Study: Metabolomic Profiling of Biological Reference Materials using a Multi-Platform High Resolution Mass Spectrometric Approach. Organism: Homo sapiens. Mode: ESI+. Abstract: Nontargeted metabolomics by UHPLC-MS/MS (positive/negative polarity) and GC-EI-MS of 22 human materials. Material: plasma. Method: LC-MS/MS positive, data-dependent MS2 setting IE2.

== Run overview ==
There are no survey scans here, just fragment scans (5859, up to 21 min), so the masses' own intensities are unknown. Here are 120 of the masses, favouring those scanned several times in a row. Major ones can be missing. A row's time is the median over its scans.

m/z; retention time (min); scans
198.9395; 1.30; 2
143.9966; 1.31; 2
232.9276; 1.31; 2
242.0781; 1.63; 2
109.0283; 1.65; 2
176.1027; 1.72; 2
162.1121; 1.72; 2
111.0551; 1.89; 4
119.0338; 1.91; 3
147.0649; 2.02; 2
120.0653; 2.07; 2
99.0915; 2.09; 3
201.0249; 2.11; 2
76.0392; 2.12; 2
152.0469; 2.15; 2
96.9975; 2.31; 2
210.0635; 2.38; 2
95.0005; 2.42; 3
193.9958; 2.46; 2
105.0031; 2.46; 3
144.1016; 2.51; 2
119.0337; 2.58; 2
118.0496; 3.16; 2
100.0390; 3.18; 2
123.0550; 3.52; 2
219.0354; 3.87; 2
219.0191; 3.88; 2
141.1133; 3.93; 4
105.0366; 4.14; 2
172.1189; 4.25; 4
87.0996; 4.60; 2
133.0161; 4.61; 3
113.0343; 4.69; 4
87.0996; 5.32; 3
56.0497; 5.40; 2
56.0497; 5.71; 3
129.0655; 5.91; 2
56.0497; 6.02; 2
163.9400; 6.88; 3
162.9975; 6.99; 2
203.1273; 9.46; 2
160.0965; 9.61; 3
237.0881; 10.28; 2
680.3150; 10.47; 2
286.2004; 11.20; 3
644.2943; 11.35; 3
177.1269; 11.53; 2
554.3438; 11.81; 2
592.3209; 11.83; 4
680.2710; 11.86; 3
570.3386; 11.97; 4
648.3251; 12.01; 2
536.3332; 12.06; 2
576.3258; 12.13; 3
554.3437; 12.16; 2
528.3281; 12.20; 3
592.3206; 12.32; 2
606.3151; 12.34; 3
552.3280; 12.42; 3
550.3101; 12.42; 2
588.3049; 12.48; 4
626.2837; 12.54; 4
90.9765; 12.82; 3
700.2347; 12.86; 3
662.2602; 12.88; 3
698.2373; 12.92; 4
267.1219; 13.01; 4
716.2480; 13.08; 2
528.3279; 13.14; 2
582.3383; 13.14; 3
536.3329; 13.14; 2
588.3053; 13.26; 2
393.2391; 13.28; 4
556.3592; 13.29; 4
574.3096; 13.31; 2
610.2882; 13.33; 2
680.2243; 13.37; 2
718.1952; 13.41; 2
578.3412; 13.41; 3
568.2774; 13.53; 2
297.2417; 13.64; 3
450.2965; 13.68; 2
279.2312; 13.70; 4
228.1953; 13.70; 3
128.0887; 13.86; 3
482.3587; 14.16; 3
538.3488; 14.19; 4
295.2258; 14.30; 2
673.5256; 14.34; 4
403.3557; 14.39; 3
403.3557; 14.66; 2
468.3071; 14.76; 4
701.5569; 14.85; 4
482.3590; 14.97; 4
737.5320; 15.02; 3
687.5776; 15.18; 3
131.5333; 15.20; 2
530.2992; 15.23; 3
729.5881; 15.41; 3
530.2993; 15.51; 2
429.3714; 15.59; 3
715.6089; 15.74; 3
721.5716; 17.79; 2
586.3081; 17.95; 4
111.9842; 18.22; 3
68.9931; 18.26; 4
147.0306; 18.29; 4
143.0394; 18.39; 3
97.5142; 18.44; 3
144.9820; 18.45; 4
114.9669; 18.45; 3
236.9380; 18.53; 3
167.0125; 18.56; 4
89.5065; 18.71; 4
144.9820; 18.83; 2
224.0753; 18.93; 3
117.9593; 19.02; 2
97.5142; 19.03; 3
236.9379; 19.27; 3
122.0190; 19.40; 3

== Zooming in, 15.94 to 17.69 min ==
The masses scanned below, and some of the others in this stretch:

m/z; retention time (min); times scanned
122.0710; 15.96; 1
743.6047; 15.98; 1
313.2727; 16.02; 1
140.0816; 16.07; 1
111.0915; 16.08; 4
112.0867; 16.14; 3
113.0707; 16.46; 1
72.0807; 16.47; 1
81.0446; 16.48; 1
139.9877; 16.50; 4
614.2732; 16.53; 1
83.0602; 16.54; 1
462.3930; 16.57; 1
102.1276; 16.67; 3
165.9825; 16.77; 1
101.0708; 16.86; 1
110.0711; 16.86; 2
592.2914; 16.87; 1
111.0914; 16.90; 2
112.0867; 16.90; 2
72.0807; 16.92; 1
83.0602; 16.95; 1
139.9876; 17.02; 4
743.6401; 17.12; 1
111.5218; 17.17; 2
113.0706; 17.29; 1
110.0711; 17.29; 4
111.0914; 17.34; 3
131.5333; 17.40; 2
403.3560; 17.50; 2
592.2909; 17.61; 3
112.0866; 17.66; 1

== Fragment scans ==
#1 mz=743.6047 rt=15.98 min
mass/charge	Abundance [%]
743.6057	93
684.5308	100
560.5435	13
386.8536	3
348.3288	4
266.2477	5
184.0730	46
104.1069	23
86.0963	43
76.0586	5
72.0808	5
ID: A weak lead: SM 37:2;O2, C42H83N2O6P, [M+H]+. Estimated probability 0.51.
Peak assignments:
m/z 72.0808 C4H10N+
m/z 86.0963 C5H12N+
m/z 104.1069 C5H14NO+
m/z 184.0730 C5H15NO4P+
m/z 266.2477 C17H32NO+
m/z 684.5308 C39H75NO6P+ (C3H9N lost)
m/z 743.6057 precursor

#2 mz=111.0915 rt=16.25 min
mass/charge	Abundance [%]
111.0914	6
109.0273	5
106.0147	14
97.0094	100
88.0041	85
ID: Tentative composition C6H11N2+. May be an in-source fragment. Much of the strong signal is not assigned to this ion.

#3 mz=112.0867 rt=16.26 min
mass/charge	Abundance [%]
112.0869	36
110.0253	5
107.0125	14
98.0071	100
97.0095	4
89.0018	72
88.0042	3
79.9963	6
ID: C5H10N3+; most likely C5H9N3 as [M+H]+. No structure assigned. Much of the strong signal is not assigned to this ion.

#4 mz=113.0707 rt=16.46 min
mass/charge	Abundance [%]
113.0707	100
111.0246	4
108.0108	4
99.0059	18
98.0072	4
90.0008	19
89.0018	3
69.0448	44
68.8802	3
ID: C5H9N2O+; most likely C5H8N2O as [M+H]+. No structure assigned. Estimated probability 0.87.
Ranked candidates for C5H8N2O [M+H]+:
OCCn1ccnc1, p=45%
none of these, p=55%
Peak assignments:
m/z 69.0448 C3H5N2+ (C2H4O lost)
m/z 113.0707 precursor

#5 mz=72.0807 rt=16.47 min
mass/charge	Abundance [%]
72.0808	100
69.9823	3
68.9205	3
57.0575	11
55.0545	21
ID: The ion is C4H10N+. May be an in-source fragment. Estimated probability 1.00.
Peak assignments:
m/z 55.0545 C4H7+ (NH3 lost)
m/z 72.0808 precursor

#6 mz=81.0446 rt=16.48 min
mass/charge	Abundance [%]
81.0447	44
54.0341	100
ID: C4H5N2+; most likely C4H4N2 as [M+H]+. No structure assigned. Estimated probability 0.74.
Ranked candidates for C4H4N2 [M+H]+:
Pyrazine, c1cnccn1, p=28%
Pyrimidine, c1cncnc1, p=16%
Pyridazine, c1ccnnc1, p=5%
none of these, p=51%
Peak assignments:
m/z 54.0341 C3H4N+ (HCN lost)
m/z 81.0447 precursor

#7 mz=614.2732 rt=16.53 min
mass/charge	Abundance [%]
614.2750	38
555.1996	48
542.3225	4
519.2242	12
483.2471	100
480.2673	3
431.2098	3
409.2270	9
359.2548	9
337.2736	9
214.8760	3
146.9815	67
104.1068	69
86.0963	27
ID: Precursor loses C3H9N to 555.1996. By mass alone: 104.1068 C5H14NO+, 86.0963 C5H12N+. Possible markers: 104.1068 (choline), 86.0963 (leucine or isoleucine immonium).

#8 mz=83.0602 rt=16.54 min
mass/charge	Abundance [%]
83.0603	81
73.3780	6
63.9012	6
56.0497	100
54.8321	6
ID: C4H7N2+; most likely C4H6N2 as [M+H]+. No structure assigned. Estimated probability 0.90. Likely class: Azoles. This scan alone may not settle the call.
Ranked candidates for C4H6N2 [M+H]+:
Fomepizole, Cc1cn[nH]c1, p=47%
4-methylimidazole, Cc1cnc[nH]1, p=5%
N-methylpyrazole, Cn1cccn1, p=3%
none of these, p=45%
Peak assignments:
m/z 56.0497 C3H6N+ (HCN lost)
m/z 83.0603 precursor

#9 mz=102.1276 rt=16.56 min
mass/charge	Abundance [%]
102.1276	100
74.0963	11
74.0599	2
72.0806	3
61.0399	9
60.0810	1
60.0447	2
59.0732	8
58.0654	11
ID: [M+H]+ of C6H15N, probably Triethylamine, CCN(CC)CC. Estimated probability 0.76. Likely class: Organonitrogen compounds.
Ranked candidates for C6H15N [M+H]+:
Triethylamine, CCN(CC)CC, p=76%
none of these, p=24%
Peak assignments:
m/z 58.0654 C3H8N+ (C3H8 lost)
m/z 60.0810 C3H10N+ (C3H6 lost)
m/z 72.0806 C4H10N+ (C2H6 lost)
m/z 74.0963 C4H12N+ (C2H4 lost)
m/z 102.1276 precursor

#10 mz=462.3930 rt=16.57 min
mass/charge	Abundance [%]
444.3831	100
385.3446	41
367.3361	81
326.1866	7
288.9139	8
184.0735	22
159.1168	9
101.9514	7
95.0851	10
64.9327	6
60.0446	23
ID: [M+H]+ of C29H51NO3; a weak lead is CC(=O)NC1CC2C3CCC(C(C)CCCC(C)C)C3(C)CCC2C2(C)CCC(O)CC12O or something close to it. Estimated probability 0.52. Likely class: Steroids and steroid derivatives.
Ranked candidates for C29H51NO3 [M+H]+:
CC(=O)NC1CC2C3CCC(C(C)CCCC(C)C)C3(C)CCC2C2(C)CCC(O)CC12O, p=30%
CC(=O)OC1CCC2(C)C3CCC4(C)C(C(C)CCCC(C)C)CCC4C3CC(O)C2(N)C1, p=5%
CC(=O)OC1CCC2(C)C(C1)C(O)C(N)C1C3CCC(C(C)CCCC(C)C)C3(C)CCC12, p=3%
none of these, p=62%
Peak assignments:
m/z 60.0446 C2H6NO+
m/z 95.0851 C7H11+
m/z 159.1168 C12H15+
m/z 367.3361 C27H43+
m/z 385.3446 C27H45O+ (C2H7NO2 lost)
m/z 444.3831 C29H50NO2+ (H2O lost)

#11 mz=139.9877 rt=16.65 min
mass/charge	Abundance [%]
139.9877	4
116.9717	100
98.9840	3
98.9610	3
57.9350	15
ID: Reads as inorganic or metal-containing ion. Estimated probability 0.80.

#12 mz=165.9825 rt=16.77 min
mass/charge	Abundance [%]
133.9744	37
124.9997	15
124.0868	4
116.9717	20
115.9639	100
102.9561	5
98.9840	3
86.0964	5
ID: Reads as inorganic or metal-containing ion. Estimated probability 0.80.

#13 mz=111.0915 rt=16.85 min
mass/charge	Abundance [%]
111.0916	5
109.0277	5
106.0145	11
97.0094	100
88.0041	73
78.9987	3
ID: Tentative composition C6H11N2+. May be an in-source fragment. Much of the strong signal is not assigned to this ion.

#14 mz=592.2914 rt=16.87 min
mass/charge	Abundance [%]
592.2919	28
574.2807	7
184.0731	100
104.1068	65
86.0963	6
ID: Candidate ion formulas, none certain: C31H46NO8S+, score 0.11. By mass alone: 104.1068 C5H14NO+, 86.0963 C5H12N+. Possible markers: 104.1068 (choline).

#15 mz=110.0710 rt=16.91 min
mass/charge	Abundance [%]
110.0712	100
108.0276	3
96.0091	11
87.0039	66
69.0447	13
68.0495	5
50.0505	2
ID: C5H8N3+; most likely C5H7N3 as [M+H]+. No structure assigned.

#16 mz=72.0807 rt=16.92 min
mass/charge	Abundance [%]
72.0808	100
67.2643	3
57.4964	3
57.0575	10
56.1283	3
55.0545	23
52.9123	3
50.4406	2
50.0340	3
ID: The ion is C4H10N+. May be an in-source fragment. Estimated probability 1.00.
Peak assignments:
m/z 55.0545 C4H7+ (NH3 lost)
m/z 72.0808 precursor

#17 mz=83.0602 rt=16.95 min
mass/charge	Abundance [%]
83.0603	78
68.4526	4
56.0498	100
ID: C4H7N2+; most likely C4H6N2 as [M+H]+. No structure assigned. Estimated probability 0.92. Likely class: Azoles. This scan alone may not settle the call.
Ranked candidates for C4H6N2 [M+H]+:
Fomepizole, Cc1cn[nH]c1, p=40%
1-Methylimidazole, Cn1ccnc1, p=9%
4-methylimidazole, Cc1cnc[nH]1, p=5%
none of these, p=46%
Peak assignments:
m/z 56.0498 C3H6N+ (HCN lost)
m/z 83.0603 precursor

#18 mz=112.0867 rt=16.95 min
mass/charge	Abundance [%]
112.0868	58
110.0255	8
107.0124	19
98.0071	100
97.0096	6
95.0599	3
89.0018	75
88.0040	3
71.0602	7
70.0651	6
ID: C5H10N3+; most likely C5H9N3 as [M+H]+. No structure assigned. Much of the strong signal is not assigned to this ion.

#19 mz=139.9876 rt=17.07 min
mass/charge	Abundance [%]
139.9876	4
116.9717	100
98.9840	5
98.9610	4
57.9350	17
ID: Reads as inorganic or metal-containing ion. Estimated probability 0.80.

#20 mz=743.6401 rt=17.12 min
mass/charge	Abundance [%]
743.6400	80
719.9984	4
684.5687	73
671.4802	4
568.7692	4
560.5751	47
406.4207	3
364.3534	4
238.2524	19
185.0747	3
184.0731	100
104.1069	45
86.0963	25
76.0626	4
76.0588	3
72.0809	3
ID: A weak lead: SM 38:0;O2, C43H89N2O6P, [M+H-H2O]+. Estimated probability 0.67.
Peak assignments:
m/z 86.0963 C5H12N+
m/z 104.1069 C5H14NO+
m/z 184.0731 C5H15NO4P+
m/z 238.2524 C16H32N+
m/z 560.5751 C38H74NO+
m/z 684.5687 C40H79NO5P+ (C3H9N lost)
m/z 743.6400 precursor

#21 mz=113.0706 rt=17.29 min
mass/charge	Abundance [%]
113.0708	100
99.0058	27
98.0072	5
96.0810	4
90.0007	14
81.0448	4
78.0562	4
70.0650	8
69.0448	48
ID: C5H9N2O+; most likely C5H8N2O as [M+H]+. No structure assigned. Estimated probability 0.88.
Ranked candidates for C5H8N2O [M+H]+:
OCCn1ccnc1, p=45%
none of these, p=55%
Peak assignments:
m/z 69.0448 C3H5N2+ (C2H4O lost)
m/z 70.0650 C4H8N+ (HNCO lost)
m/z 81.0448 C4H5N2+ (CH4O lost)
m/z 113.0708 precursor

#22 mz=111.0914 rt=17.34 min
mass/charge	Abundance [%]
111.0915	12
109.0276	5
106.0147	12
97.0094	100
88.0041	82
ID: Tentative composition C6H11N2+. This ion alone may not settle the call. Much of the strong signal is not assigned to this ion.

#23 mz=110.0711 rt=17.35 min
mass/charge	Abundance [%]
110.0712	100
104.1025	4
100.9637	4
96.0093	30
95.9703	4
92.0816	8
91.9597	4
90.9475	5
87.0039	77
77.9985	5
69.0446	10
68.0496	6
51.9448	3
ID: Tentative composition C5H8N3+. This scan alone may not settle the call. Much of the strong signal is not assigned to this ion.

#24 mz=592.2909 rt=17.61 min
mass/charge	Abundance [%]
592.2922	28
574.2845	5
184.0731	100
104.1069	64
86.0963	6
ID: By mass alone: 104.1069 C5H14NO+, 86.0963 C5H12N+. Possible markers: 104.1069 (choline).

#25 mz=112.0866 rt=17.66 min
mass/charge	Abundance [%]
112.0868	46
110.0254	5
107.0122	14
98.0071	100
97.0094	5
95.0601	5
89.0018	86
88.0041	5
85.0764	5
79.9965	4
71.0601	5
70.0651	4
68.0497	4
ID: C5H10N3+; most likely C5H9N3 as [M+H]+. No structure assigned. Much of the strong signal is not assigned to this ion.

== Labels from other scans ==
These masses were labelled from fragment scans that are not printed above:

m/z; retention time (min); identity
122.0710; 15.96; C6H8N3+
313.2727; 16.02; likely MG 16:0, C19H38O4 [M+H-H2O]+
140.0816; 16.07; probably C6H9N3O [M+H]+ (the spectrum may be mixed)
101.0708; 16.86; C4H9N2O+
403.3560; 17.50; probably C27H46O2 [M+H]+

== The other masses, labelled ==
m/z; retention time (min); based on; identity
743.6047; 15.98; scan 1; tentatively SM 37:2;O2, C42H83N2O6P [M+H]+
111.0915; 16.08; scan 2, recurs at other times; tentatively C6H11N2+ (the spectrum may be mixed) (perhaps background, or a peak's tail)
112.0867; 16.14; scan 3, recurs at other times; probably C5H9N3 [M+H]+ (the spectrum may be mixed) (perhaps background, or a peak's tail)
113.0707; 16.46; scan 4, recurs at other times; probably C5H8N2O [M+H]+ (perhaps background, or a peak's tail)
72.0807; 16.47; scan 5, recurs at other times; C4H10N+ (perhaps background, or a peak's tail)
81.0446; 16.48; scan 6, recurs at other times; probably C4H4N2 [M+H]+ (perhaps background, or a peak's tail)
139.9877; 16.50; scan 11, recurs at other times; probably an inorganic or metal-containing ion (perhaps background, or a peak's tail)
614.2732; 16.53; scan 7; no label
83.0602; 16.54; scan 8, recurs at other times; probably C4H6N2 [M+H]+ (perhaps background, or a peak's tail)
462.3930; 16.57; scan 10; tentatively CC(=O)NC1CC2C3CCC(C(C)CCCC(C)C)C3(C)CCC2C2(C)CCC(O)CC12O or an isomer, C29H51NO3 [M+H]+
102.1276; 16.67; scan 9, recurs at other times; likely Triethylamine, C6H15N [M+H]+, usually a lab contaminant (perhaps background, or a peak's tail)
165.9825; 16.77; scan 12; probably an inorganic or metal-containing ion
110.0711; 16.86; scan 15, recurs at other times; probably C5H7N3 [M+H]+ (perhaps background, or a peak's tail)
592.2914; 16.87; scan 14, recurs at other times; no label (perhaps background, or a peak's tail)
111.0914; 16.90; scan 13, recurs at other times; tentatively C6H11N2+ (the spectrum may be mixed) (perhaps background, or a peak's tail)
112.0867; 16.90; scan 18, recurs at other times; probably C5H9N3 [M+H]+ (the spectrum may be mixed) (perhaps background, or a peak's tail)
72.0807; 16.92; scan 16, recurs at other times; C4H10N+ (perhaps background, or a peak's tail)
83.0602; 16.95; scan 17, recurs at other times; probably C4H6N2 [M+H]+ (perhaps background, or a peak's tail)
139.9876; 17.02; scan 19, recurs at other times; probably an inorganic or metal-containing ion (perhaps background, or a peak's tail)
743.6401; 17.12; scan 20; tentatively SM 38:0;O2, C43H89N2O6P [M+H-H2O]+
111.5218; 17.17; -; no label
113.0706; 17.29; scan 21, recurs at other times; probably C5H8N2O [M+H]+ (perhaps background, or a peak's tail)
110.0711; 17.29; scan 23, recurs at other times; tentatively C5H8N3+ (the spectrum may be mixed) (perhaps background, or a peak's tail)
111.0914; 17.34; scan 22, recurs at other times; tentatively C6H11N2+ (the spectrum may be mixed) (perhaps background, or a peak's tail)
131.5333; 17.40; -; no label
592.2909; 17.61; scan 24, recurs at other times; no label (perhaps background, or a peak's tail)
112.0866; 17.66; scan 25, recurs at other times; probably C5H9N3 [M+H]+ (the spectrum may be mixed) (perhaps background, or a peak's tail)